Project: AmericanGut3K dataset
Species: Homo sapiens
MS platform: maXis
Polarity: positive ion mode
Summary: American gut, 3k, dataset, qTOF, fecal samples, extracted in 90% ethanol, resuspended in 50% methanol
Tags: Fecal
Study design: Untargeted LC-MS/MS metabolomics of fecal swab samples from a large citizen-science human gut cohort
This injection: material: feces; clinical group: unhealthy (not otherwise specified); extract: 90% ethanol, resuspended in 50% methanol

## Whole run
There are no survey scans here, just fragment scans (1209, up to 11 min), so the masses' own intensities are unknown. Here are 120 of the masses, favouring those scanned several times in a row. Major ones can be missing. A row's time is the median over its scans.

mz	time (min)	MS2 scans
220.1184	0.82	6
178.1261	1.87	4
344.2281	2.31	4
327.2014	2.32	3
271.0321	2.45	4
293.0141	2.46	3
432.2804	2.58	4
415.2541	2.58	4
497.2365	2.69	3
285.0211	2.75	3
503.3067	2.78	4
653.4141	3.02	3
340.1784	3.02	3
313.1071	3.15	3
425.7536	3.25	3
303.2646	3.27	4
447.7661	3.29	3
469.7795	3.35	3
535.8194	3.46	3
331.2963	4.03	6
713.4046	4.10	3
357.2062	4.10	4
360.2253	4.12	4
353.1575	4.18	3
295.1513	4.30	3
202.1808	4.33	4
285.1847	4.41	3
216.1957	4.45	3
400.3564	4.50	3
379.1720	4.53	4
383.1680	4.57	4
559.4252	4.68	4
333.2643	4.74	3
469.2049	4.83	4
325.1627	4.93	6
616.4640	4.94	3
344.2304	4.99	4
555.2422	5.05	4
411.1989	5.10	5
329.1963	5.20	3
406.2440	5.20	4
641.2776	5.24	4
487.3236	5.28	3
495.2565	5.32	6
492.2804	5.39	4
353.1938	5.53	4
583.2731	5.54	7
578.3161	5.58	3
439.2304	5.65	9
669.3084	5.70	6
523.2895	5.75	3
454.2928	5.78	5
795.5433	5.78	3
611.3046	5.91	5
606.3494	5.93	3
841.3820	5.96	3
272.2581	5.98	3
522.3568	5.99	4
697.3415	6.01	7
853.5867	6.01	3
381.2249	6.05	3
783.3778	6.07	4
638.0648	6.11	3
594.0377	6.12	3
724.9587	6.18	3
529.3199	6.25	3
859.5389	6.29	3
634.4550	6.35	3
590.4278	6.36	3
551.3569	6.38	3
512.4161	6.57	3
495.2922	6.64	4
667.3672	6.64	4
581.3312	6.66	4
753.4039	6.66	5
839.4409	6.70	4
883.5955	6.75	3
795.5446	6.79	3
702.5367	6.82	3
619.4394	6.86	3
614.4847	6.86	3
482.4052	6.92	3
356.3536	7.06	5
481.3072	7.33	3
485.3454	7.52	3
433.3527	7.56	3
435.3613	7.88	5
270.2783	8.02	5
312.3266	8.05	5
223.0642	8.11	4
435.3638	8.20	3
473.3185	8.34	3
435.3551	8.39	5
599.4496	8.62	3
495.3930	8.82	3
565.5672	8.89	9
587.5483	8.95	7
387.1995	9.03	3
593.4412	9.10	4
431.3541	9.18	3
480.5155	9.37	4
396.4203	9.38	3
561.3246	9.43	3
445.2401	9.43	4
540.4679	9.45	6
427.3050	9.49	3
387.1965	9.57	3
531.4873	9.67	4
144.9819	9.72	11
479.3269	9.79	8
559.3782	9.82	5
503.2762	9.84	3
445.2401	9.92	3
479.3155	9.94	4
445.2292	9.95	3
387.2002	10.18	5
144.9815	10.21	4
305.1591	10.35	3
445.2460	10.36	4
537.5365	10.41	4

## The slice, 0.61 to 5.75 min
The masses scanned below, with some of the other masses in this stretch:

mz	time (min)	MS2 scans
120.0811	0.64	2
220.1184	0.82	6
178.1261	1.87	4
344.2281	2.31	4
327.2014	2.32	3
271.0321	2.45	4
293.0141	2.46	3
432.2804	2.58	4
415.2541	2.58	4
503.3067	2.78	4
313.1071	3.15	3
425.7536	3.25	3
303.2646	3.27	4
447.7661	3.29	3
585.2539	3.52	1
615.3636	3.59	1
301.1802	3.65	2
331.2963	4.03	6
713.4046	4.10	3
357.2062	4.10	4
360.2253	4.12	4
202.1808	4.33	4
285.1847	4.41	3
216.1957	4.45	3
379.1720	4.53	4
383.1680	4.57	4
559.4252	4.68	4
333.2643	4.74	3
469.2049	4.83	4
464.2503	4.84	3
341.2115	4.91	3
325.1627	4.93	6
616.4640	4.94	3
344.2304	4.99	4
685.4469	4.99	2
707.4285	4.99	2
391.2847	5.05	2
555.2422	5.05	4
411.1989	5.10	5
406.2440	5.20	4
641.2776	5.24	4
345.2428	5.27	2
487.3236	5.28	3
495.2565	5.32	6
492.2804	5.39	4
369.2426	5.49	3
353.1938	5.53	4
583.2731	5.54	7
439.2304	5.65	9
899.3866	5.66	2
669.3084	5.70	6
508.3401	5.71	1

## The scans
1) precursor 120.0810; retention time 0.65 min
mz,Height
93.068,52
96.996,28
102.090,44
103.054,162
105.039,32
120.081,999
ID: Composition C8H10N+; not identified further.

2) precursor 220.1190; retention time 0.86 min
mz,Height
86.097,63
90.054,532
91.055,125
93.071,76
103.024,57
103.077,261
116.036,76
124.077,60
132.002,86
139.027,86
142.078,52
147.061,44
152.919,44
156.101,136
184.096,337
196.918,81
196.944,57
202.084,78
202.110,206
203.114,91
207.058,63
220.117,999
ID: Composition C9H18NO5+; not identified further.
Possible structures for C9H17NO5 [M+H]+ (probability): pantothenic acid, CC(C)(CO)C(O)C(=O)NCCC(=O)O, p=43% | other, p=57%

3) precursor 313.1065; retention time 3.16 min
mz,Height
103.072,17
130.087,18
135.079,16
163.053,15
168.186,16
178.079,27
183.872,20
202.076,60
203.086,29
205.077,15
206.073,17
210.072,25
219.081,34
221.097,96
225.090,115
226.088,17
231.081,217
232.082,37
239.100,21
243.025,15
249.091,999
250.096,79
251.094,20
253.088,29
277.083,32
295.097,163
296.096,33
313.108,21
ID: C18H17O5+; most likely C18H16O5 as [M+H]+. No structure assigned.

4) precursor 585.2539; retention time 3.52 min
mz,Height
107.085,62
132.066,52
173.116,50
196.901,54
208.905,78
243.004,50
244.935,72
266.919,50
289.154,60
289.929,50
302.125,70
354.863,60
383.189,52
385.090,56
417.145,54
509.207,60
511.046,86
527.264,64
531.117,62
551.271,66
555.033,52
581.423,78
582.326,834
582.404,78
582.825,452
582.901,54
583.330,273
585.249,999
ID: Small ions: 132.066 C5H10NO3+, 107.085 C8H11+. No formula scored well. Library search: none.

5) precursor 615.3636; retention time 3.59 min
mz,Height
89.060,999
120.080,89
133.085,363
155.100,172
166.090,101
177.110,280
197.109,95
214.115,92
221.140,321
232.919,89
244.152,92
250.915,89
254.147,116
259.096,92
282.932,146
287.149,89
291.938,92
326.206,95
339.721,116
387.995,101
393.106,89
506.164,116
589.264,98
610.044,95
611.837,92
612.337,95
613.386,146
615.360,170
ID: Small ions: 120.080 C8H10N+, 89.060 C4H9O2+. No formula scored well. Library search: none.

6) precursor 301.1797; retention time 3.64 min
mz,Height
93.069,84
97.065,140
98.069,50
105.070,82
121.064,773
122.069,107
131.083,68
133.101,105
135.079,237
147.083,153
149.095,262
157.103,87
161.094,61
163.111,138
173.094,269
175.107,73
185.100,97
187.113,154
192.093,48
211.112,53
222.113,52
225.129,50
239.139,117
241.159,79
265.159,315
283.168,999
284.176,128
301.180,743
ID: Composition C19H25O3+; not identified further.

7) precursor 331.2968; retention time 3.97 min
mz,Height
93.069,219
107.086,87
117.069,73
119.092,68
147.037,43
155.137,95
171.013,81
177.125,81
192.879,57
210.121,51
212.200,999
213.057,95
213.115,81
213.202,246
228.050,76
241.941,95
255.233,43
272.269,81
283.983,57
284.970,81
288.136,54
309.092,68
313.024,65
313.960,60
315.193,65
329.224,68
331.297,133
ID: Ion formula probably C18H39N2O3+. This scan alone may not settle the call.
Possible structures for C18H39N2O3 [M]+ (probability): CCCCCCCCCC(=O)NCCC[N+](C)(C)CC(O)CO, p=23% | other, p=77%

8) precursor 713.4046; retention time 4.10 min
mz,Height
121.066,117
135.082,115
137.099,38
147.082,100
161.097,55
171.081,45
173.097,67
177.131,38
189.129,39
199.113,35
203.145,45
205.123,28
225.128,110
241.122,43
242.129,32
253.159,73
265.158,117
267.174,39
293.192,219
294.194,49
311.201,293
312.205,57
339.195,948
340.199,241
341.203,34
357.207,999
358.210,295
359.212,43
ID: Composition C44H57O8+; not identified further.

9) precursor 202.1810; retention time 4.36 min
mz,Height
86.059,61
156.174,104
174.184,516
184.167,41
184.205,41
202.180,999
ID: C11H24NO2+; most likely C11H23NO2 as [M+H]+. No structure assigned.
Possible structures for C11H23NO2 [M+H]+ (probability): CCCCCCCCN(C=O)CCO (in silico), p=18% | other, p=82%

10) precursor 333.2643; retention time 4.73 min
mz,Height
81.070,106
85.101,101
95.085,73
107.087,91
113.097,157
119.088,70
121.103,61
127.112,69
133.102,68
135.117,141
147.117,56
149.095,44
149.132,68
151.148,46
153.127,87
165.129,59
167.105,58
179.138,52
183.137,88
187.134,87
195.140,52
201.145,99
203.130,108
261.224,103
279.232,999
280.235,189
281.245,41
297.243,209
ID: C18H37O5+; most likely C18H36O5 as [M+H]+. No structure assigned.
Possible structures for C18H36O5 [M+H]+ (probability): 10,11,12-trihydroxyoctadecanoic acid, CCCCCCC(O)C(O)C(O)CCCCCCCCC(=O)O, p=9% | 9,11,12-trihydroxyoctadecanoic acid, CCCCCCC(O)C(O)CC(O)CCCCCCCC(=O)O, p=4% | 9,10,12-trihydroxyoctadecanoic acid, CCCCCCC(O)CC(O)C(O)CCCCCCCC(=O)O, p=4% | Isophloionolic acid, O=C(O)CCCCCCCC(O)C(O)CCCCCCCCO, p=3% | other, p=80%

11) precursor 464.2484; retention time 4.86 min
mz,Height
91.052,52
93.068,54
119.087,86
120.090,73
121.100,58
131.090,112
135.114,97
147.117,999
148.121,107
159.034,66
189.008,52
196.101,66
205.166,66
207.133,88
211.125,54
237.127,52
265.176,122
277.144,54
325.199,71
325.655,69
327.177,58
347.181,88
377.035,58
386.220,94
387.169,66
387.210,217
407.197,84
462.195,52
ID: Composition C21H38NO10+; not identified further.

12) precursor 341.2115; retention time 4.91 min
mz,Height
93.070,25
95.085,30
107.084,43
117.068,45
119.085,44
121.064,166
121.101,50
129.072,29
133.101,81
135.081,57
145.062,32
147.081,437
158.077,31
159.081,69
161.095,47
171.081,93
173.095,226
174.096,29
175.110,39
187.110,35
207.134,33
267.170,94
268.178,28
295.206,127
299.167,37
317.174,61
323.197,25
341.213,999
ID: Composition C22H29O3+; not identified further.

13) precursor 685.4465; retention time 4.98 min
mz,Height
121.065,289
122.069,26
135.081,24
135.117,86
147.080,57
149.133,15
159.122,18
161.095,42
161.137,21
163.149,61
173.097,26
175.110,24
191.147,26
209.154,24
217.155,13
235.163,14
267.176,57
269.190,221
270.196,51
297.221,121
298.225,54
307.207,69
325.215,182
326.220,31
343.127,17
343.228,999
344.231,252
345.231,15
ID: Composition C44H61O6+; not identified further.

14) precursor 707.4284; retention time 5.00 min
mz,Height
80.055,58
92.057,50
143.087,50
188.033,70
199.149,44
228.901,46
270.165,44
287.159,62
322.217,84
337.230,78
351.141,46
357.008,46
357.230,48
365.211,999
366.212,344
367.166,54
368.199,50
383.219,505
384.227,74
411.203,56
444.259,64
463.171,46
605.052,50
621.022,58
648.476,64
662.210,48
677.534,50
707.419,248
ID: Composition C44H60NaO6+; not identified further. This ion alone may not settle the call.

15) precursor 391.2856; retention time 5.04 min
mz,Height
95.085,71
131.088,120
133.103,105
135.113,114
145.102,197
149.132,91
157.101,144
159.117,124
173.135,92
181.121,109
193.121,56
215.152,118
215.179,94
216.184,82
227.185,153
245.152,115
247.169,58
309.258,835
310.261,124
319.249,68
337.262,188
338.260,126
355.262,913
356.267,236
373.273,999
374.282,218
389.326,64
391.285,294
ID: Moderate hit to 12-Ketolithocholic acid, CC(CCC(=O)O)C1CCC2C3CCC4CC(O)CCC4(C)C3CC(=O)C12C; C24H38O4 as [M+H]+. The formula is firmer than the structure.

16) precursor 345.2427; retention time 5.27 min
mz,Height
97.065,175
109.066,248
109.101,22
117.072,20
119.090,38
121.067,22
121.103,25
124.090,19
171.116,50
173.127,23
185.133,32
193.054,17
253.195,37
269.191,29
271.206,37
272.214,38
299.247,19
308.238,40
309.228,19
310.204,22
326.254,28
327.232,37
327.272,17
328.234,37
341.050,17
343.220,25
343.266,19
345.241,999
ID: Composition C22H33O3+; not identified further.
Possible structures for C22H32O3 [M+H]+ (probability): Testosterone propionate, CCC(=O)OC1CCC2C3CCC4=CC(=O)CCC4(C)C3CCC12C, p=25% | 3-oxo-23,24-bisnor-4-cholenoate, CC(C(=O)O)C1CCC2C3CCC4=CC(=O)CCC4(C)C3CCC12C, p=15% | CCC1CC2C3CCC4=CC(=O)CCC4C3CCC2(C)C1C(=O)CO, p=9% | CC12CCC(=O)C=C1CCC1C2CCC2(C)C(C(=O)CCO)CCC12, p=4% | CC(=O)C1(CO)CCC2C3CCC4=CC(=O)CCC4(C)C3CCC21C, p=4% | other, p=43%

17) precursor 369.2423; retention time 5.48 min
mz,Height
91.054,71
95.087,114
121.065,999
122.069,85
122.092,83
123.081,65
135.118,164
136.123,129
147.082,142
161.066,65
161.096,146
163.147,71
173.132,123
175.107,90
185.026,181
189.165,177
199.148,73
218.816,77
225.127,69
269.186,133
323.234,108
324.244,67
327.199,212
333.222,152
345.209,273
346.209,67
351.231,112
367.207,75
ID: Composition C24H33O3+; not identified further.
Possible structures for C24H32O3 [M+H]+ (probability): CCC=CCOC1CC2C(CCC3(C)C(=O)CCC23)C2(C)C=CC(=O)C=C12, p=10% | other, p=90%

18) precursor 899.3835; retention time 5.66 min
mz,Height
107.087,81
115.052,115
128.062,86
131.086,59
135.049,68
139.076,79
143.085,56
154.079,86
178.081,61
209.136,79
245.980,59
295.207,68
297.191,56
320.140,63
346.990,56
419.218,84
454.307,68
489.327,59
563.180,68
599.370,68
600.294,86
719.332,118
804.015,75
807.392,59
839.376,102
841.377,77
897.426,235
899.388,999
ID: Ion formula probably C41H64NaO20+. This scan alone may not settle the call.

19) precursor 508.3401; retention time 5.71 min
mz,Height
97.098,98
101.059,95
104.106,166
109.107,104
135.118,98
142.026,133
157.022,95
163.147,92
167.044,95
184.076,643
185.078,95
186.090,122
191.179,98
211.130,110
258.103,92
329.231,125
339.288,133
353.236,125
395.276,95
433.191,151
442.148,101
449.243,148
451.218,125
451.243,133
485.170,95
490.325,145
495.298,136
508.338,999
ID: A weak lead: LPC 17:1, C25H50NO7P, [M+H]+.

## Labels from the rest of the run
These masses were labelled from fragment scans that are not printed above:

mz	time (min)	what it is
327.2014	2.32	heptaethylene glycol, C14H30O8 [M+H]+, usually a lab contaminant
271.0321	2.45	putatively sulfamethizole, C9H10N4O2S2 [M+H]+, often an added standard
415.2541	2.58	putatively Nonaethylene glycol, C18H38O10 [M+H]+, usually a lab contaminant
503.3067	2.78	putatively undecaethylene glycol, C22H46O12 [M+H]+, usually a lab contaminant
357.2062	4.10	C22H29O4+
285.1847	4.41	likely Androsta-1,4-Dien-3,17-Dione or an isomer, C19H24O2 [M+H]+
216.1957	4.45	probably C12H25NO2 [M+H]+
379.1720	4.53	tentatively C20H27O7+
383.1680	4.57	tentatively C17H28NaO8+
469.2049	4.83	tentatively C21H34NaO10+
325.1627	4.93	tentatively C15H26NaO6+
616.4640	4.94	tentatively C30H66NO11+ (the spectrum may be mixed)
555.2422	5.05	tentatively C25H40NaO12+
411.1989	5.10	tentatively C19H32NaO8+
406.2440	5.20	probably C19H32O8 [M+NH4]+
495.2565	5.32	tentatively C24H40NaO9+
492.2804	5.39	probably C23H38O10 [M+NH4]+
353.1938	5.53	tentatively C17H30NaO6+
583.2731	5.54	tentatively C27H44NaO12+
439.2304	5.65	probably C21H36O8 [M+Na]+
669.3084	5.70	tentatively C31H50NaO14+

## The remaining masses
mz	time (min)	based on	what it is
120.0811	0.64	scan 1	C8H10N+
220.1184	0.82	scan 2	C9H18NO5+
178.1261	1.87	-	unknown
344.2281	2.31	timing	probably [M+NH4]+ of the molecule that gives 327.2014 (heptaethylene glycol), usually a lab contaminant
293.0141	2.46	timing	probably [M+Na]+ of the molecule that gives 271.0321 (putatively sulfamethizole), often an added standard
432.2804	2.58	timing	probably [M+NH4]+ of the molecule that gives 415.2541 (putatively Nonaethylene glycol), usually a lab contaminant
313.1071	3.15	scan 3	probably C18H16O5 [M+H]+
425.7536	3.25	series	probably a PEG-type polymer or detergent, one of a series with steps of C2H4O
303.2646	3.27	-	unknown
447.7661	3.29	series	probably a PEG-type polymer or detergent, one of a series with steps of C2H4O
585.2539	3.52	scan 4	unknown
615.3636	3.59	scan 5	unknown
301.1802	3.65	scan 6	C19H25O3+
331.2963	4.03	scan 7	tentatively C18H39N2O3+
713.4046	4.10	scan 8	C44H57O8+
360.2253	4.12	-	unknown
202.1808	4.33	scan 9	probably C11H23NO2 [M+H]+
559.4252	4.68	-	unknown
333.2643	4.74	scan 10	probably C18H36O5 [M+H]+
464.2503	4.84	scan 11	C21H38NO10+
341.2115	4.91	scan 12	C22H29O3+
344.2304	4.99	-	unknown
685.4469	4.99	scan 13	C44H61O6+
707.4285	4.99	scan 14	probably C44H60NaO6+
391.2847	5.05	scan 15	tentatively 12-Ketolithocholic acid or an isomer, C24H38O4 [M+H]+
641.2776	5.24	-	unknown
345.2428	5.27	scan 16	C22H33O3+
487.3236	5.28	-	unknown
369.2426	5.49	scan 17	C24H33O3+
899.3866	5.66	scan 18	tentatively C41H64NaO20+
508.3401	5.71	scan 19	tentatively LPC 17:1, C25H50NO7P [M+H]+

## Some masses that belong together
- At 2.32 min, 2 masses probably come from one molecule, heptaethylene glycol (C14H30O8), usually a lab contaminant: 327.2014 [M+H]+ and 344.2281 [M+NH4]+.
- At 2.45 min, 2 masses probably come from one molecule, putatively sulfamethizole (C9H10N4O2S2), often an added standard: 271.0321 [M+H]+ and 293.0141 [M+Na]+.
- At 2.58 min, 2 masses probably come from one molecule, putatively Nonaethylene glycol (C18H38O10), usually a lab contaminant: 415.2541 [M+H]+ and 432.2804 [M+NH4]+.